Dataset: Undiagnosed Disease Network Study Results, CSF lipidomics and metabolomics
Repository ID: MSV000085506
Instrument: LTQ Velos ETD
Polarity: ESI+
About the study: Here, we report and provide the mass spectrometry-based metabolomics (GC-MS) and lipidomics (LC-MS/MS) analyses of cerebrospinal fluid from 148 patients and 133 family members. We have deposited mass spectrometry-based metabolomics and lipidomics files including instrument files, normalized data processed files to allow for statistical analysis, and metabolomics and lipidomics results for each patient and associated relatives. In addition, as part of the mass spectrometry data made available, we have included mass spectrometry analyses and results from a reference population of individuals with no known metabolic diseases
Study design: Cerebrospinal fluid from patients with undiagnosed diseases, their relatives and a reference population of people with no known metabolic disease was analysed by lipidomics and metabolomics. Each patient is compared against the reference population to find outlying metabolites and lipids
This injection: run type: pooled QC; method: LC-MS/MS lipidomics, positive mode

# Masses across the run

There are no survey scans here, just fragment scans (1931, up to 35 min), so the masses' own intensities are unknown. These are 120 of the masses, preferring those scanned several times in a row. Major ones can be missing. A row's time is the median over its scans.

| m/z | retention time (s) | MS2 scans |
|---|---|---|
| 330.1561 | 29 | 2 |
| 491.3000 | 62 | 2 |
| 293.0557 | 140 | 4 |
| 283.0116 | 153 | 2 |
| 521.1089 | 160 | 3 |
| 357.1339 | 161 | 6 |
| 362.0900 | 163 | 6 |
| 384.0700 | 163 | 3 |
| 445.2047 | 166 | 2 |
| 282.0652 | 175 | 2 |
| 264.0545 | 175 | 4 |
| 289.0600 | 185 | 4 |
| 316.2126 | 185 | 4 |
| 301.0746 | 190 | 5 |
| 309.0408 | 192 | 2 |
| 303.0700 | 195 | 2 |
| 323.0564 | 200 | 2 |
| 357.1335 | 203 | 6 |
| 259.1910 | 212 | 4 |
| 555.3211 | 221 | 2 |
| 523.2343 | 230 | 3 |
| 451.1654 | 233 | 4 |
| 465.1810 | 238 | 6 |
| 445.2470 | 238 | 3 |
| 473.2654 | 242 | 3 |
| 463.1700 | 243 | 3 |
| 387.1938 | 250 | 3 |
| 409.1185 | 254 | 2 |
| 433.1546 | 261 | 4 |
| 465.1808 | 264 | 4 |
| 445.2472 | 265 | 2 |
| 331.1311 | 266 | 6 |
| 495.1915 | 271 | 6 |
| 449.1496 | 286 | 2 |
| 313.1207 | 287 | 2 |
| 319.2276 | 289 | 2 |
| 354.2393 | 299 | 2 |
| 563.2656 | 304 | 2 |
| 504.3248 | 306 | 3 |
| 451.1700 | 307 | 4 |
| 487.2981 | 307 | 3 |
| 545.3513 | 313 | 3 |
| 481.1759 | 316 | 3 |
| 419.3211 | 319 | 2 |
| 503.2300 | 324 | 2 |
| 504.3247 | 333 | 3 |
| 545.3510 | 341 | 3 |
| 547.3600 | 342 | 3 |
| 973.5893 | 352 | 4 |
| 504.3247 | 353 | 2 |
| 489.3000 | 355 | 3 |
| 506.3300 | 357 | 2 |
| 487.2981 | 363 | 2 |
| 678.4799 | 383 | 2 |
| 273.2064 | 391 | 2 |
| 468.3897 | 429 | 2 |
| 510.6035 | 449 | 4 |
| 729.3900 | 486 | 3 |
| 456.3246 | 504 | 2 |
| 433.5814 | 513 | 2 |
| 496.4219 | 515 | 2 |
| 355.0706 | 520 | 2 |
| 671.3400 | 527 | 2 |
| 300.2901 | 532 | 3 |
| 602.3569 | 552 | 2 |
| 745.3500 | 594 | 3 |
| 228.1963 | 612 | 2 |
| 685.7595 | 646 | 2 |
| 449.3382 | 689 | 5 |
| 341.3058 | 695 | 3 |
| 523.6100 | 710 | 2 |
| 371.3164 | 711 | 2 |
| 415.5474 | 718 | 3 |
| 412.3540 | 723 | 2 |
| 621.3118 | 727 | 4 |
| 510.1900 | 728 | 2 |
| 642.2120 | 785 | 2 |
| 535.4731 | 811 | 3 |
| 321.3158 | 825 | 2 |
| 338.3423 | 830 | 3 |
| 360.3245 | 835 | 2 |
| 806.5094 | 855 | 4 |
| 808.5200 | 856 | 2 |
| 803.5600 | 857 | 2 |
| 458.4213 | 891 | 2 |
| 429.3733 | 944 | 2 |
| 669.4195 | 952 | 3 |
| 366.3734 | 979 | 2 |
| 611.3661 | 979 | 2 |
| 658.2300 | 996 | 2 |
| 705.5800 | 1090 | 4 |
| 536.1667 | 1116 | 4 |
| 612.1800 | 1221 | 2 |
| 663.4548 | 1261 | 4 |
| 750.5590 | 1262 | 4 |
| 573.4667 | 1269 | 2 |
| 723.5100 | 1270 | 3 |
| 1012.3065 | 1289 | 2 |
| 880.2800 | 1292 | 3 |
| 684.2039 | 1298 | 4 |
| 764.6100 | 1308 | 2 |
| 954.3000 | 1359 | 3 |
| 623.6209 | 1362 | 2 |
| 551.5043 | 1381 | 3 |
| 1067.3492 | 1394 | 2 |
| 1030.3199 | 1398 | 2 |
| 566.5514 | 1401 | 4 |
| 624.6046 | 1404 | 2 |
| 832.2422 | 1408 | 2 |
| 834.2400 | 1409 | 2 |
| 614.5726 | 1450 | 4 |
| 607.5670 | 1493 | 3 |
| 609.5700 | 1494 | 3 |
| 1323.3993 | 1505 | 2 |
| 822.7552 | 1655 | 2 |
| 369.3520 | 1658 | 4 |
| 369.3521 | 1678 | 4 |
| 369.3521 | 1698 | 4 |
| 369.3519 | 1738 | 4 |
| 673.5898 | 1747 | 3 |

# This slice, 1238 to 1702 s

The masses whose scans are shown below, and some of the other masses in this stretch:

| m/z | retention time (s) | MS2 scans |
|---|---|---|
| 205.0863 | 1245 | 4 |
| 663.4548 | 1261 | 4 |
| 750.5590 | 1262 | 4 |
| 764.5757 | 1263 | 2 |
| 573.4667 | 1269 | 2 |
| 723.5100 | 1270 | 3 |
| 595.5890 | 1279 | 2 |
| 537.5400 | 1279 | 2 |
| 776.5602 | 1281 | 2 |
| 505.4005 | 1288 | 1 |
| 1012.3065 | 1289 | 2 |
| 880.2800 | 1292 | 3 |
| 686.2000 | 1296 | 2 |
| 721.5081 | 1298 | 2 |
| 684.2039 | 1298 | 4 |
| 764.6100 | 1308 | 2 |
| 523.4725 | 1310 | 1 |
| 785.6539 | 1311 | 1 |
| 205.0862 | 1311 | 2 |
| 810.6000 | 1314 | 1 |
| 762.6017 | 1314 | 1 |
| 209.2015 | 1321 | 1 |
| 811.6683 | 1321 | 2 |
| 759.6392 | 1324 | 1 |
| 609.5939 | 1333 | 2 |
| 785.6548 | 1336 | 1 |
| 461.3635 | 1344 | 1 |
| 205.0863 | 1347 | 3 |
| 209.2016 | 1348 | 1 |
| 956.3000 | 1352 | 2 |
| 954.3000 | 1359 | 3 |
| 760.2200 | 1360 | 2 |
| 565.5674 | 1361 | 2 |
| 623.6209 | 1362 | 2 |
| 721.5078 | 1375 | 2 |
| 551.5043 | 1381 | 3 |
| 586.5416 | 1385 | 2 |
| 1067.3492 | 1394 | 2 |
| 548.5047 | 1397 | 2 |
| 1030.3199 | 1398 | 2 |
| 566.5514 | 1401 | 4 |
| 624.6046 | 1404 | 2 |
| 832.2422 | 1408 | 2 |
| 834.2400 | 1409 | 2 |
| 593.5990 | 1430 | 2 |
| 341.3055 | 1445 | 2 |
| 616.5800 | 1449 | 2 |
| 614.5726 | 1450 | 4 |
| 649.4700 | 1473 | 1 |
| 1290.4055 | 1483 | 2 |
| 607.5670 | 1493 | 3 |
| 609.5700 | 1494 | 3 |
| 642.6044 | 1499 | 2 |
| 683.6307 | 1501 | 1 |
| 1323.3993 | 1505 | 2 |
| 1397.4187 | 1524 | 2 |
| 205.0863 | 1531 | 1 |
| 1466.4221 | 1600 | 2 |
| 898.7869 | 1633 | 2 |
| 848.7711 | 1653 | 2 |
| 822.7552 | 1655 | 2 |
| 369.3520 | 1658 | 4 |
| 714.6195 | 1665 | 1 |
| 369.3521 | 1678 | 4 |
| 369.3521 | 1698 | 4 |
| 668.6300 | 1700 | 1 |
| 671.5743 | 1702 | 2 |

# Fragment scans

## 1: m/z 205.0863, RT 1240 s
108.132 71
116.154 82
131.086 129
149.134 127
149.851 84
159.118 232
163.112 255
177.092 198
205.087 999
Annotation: Precursor loses CO to 177.092, C2H2O3 to 131.086. Best ion formula, uncertain: C12H13O3+. A better scan would help confirm this.

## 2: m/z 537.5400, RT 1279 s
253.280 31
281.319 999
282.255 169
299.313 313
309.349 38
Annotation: Best ion formula, uncertain: C34H69N2O2+. A better scan would help confirm this.
Chance of each structure for C34H68N2O2 [M+H]+: N-[2-(hexadecanoylamino)ethyl]hexadecanamide, CCCCCCCCCCCCCCCC(=O)NCCNC(=O)CCCCCCCCCCCCCCC, p=45%; 2-hexyl-N-[2-(2-hexyldecanoylamino)ethyl]decanamide, CCCCCCCCC(CCCCCC)C(=O)NCCNC(=O)C(CCCCCC)CCCCCCCC, p=3%; something else, p=52%

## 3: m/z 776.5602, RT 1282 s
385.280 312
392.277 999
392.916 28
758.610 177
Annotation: Best ion formula, uncertain: C45H79NO7P+. A better scan would help confirm this.

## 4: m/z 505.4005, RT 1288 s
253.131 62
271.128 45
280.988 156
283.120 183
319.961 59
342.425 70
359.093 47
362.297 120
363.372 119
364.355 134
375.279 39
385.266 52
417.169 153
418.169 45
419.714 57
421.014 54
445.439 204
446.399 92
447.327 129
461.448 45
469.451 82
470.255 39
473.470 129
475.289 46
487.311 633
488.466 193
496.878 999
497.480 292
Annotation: Best ion formula, uncertain: C30H53N2O4+. A better scan would help confirm this. Some main peaks are unassigned, so the spectrum may be mixed.

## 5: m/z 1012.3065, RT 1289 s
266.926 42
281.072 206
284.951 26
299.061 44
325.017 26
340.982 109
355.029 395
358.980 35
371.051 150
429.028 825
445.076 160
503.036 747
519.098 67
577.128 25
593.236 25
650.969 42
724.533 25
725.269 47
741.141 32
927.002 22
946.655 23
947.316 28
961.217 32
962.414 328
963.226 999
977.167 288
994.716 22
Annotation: Reads as siloxane background ion. A better scan would help confirm this.

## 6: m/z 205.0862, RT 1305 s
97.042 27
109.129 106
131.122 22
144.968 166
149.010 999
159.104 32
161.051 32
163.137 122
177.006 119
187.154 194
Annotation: Best ion formula, uncertain: C12H13O3+. A better scan would help confirm this. Some main peaks are unassigned, so the spectrum may be mixed.

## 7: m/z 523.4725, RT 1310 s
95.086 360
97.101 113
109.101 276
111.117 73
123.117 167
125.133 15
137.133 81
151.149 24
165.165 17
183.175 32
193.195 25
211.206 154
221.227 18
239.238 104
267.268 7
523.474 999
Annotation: Assigned product ions: 211.206 C14H27O+, 123.117 C9H15+, 109.101 C8H13+, 95.086 C7H11+. Best ion formula, uncertain: C33H63O4+.

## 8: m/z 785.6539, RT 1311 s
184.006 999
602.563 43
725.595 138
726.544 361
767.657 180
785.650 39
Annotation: Best ion formula, uncertain: C45H90N2O6P+.

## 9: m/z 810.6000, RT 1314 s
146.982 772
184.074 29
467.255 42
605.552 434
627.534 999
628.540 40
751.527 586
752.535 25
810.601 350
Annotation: Precursor loses C3H9N to 751.527. Ion formula C44H86NNaO8P+; adduct and structure open. A better scan would help confirm this.

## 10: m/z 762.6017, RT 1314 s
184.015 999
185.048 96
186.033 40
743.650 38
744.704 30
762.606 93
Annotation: Likely formula C42H85NO8P ([M]+, ion C42H85NO8P+).

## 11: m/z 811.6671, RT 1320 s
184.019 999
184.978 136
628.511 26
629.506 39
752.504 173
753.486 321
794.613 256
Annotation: Likely formula C47H91N2O6P ([M+H]+, ion C47H92N2O6P+). A better scan would help confirm this.

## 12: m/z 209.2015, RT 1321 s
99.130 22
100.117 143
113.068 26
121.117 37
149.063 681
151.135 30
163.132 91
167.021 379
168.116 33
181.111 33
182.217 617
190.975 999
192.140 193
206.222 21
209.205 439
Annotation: Ion formula C13H25N2+; adduct and structure open. A better scan would help confirm this. Some main peaks are unassigned, so the spectrum may be mixed.

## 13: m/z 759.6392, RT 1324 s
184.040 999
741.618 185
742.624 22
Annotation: Best ion formula, uncertain: C43H88N2O6P+. A better scan would help confirm this.

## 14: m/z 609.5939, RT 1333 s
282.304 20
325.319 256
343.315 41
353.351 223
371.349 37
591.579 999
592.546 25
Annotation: Assigned ions: 591.579 C38H75N2O2+, 353.351 C22H45N2O+. Likely formula C38H76N2O3 ([M+H]+, ion C38H77N2O3+).
Chance of each structure for C38H76N2O3 [M+H]+: 12-hydroxy-N-[2-(octadecanoylamino)ethyl]octadecanamide, CCCCCCCCCCCCCCCCCC(=O)NCCNC(=O)CCCCCCCCCCC(O)CCCCCC, p=35%; something else, p=65%

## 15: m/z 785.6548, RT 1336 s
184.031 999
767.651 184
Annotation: Probably SM 40:2;O2, C45H89N2O6P, as [M+H]+.

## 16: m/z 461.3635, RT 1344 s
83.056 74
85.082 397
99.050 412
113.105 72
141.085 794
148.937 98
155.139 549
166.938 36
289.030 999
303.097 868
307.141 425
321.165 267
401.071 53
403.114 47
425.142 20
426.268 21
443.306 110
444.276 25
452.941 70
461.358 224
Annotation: Best ion formula, uncertain: C29H49O4+. A better scan would help confirm this. Some main peaks are unassigned, so the spectrum may be mixed.

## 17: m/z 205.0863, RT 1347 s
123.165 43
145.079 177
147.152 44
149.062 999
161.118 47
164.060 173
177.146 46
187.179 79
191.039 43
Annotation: Best ion formula, uncertain: C12H13O3+. A better scan would help confirm this. Some main peaks are unassigned, so the spectrum may be mixed.

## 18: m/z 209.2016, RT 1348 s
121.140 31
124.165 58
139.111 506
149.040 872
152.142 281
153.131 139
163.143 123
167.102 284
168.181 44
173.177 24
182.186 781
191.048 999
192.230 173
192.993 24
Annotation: Ion formula C13H25N2+; adduct and structure open. A better scan would help confirm this. Some main peaks are unassigned, so the spectrum may be mixed.

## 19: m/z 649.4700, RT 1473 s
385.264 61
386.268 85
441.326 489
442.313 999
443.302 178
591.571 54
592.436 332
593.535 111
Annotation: Best ion formula, uncertain: C42H64O3P+. What was isolated is the M+2 isotope of that ion.

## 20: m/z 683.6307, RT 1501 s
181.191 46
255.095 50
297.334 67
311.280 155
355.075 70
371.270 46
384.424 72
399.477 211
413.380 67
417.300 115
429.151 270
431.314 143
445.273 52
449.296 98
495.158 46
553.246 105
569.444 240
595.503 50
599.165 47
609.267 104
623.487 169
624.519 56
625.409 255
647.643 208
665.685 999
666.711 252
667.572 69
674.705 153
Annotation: Best ion formula, uncertain: C41H83N2O5+. This ion alone may not settle the call.

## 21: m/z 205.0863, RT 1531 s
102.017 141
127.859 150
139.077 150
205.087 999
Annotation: Best ion formula, uncertain: C12H13O3+. A better scan would help confirm this.

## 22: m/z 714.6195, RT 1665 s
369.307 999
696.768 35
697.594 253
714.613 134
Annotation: Precursor loses NH3 to 697.594. Best ion formula, uncertain: C49H80NO2+. A better scan would help confirm this. Some main peaks are unassigned, so the spectrum may be mixed.

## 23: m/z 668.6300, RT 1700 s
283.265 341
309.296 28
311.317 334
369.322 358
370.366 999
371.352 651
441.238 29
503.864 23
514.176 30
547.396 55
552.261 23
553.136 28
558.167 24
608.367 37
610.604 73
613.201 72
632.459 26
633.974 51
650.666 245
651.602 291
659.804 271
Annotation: Precursor loses NH3 to 651.602. Ranked ion formulas (unconfirmed): C40H82N3O4+ 0.58. Under C40H82N3O4+: assigned ions: 651.602 C40H79N2O4+, 371.352 C23H47O3+, 370.366 C23H48NO2+, 283.265 C18H35O2+. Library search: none.

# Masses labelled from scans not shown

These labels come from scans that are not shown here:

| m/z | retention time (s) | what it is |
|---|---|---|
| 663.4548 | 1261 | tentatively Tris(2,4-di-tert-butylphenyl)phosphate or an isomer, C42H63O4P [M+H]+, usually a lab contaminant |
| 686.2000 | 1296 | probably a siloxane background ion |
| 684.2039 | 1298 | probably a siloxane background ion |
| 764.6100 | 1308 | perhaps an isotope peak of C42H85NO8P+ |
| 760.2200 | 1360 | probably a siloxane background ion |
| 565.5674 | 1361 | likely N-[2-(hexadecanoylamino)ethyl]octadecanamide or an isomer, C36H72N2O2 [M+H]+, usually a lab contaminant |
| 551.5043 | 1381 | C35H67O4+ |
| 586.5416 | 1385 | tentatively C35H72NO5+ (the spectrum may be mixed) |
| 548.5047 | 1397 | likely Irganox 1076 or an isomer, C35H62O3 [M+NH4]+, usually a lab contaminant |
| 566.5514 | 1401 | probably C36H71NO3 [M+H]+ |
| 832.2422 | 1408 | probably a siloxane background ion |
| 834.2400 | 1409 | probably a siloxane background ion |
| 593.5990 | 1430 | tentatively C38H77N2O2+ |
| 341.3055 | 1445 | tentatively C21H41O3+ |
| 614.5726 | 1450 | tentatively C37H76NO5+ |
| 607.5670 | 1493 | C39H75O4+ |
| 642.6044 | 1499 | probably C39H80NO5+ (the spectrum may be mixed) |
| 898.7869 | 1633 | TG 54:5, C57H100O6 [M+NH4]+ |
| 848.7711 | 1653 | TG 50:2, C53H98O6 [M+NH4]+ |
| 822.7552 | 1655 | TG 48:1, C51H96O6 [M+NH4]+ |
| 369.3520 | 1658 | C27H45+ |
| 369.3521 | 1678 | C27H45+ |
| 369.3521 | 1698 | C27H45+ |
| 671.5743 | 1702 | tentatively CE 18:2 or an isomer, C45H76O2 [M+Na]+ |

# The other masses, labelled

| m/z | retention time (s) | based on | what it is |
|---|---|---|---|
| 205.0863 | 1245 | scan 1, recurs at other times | tentatively C12H13O3+ (perhaps background, or a peak's tail) |
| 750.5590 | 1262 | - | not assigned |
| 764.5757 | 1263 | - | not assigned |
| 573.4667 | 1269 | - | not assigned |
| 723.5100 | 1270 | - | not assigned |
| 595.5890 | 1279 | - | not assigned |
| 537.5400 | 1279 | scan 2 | tentatively C34H69N2O2+ |
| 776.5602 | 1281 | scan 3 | tentatively C45H79NO7P+ |
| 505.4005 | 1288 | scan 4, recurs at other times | tentatively C30H53N2O4+ (the spectrum may be mixed) (perhaps background, or a peak's tail) |
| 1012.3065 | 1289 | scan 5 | probably a siloxane background ion |
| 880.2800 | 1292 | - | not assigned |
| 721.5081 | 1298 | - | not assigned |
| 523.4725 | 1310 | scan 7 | tentatively C33H63O4+ |
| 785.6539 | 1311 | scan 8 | tentatively C45H90N2O6P+ |
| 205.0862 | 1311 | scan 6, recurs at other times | tentatively C12H13O3+ (the spectrum may be mixed) (perhaps background, or a peak's tail) |
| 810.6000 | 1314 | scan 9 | probably C44H86NNaO8P+ |
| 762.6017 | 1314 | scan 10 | probably C42H85NO8P [M]+ |
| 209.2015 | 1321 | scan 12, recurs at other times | probably C13H25N2+ (the spectrum may be mixed) (perhaps background, or a peak's tail) |
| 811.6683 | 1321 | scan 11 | probably C47H91N2O6P [M+H]+ |
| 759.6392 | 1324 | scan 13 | tentatively C43H88N2O6P+ |
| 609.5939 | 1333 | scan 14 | probably C38H76N2O3 [M+H]+ |
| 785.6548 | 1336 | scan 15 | likely SM 40:2;O2, C45H89N2O6P [M+H]+ |
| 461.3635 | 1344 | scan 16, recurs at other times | tentatively C29H49O4+ (the spectrum may be mixed) (perhaps background, or a peak's tail) |
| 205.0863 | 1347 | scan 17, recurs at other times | tentatively C12H13O3+ (the spectrum may be mixed) (perhaps background, or a peak's tail) |
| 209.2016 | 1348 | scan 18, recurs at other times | probably C13H25N2+ (the spectrum may be mixed) (perhaps background, or a peak's tail) |
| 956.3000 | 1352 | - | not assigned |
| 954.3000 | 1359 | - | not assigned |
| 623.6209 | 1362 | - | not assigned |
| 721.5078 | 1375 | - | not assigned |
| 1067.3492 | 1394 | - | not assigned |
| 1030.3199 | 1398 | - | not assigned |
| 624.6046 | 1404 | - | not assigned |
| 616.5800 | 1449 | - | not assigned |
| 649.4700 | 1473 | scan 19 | perhaps an isotope peak of C42H64O3P+ |
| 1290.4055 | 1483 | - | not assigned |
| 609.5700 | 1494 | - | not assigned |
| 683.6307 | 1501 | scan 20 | tentatively C41H83N2O5+ |
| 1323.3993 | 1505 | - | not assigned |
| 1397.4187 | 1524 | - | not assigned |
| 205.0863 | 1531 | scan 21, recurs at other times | tentatively C12H13O3+ (perhaps background, or a peak's tail) |
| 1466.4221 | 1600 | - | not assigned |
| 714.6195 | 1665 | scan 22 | tentatively C49H80NO2+ (the spectrum may be mixed) |
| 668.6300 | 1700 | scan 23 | not assigned |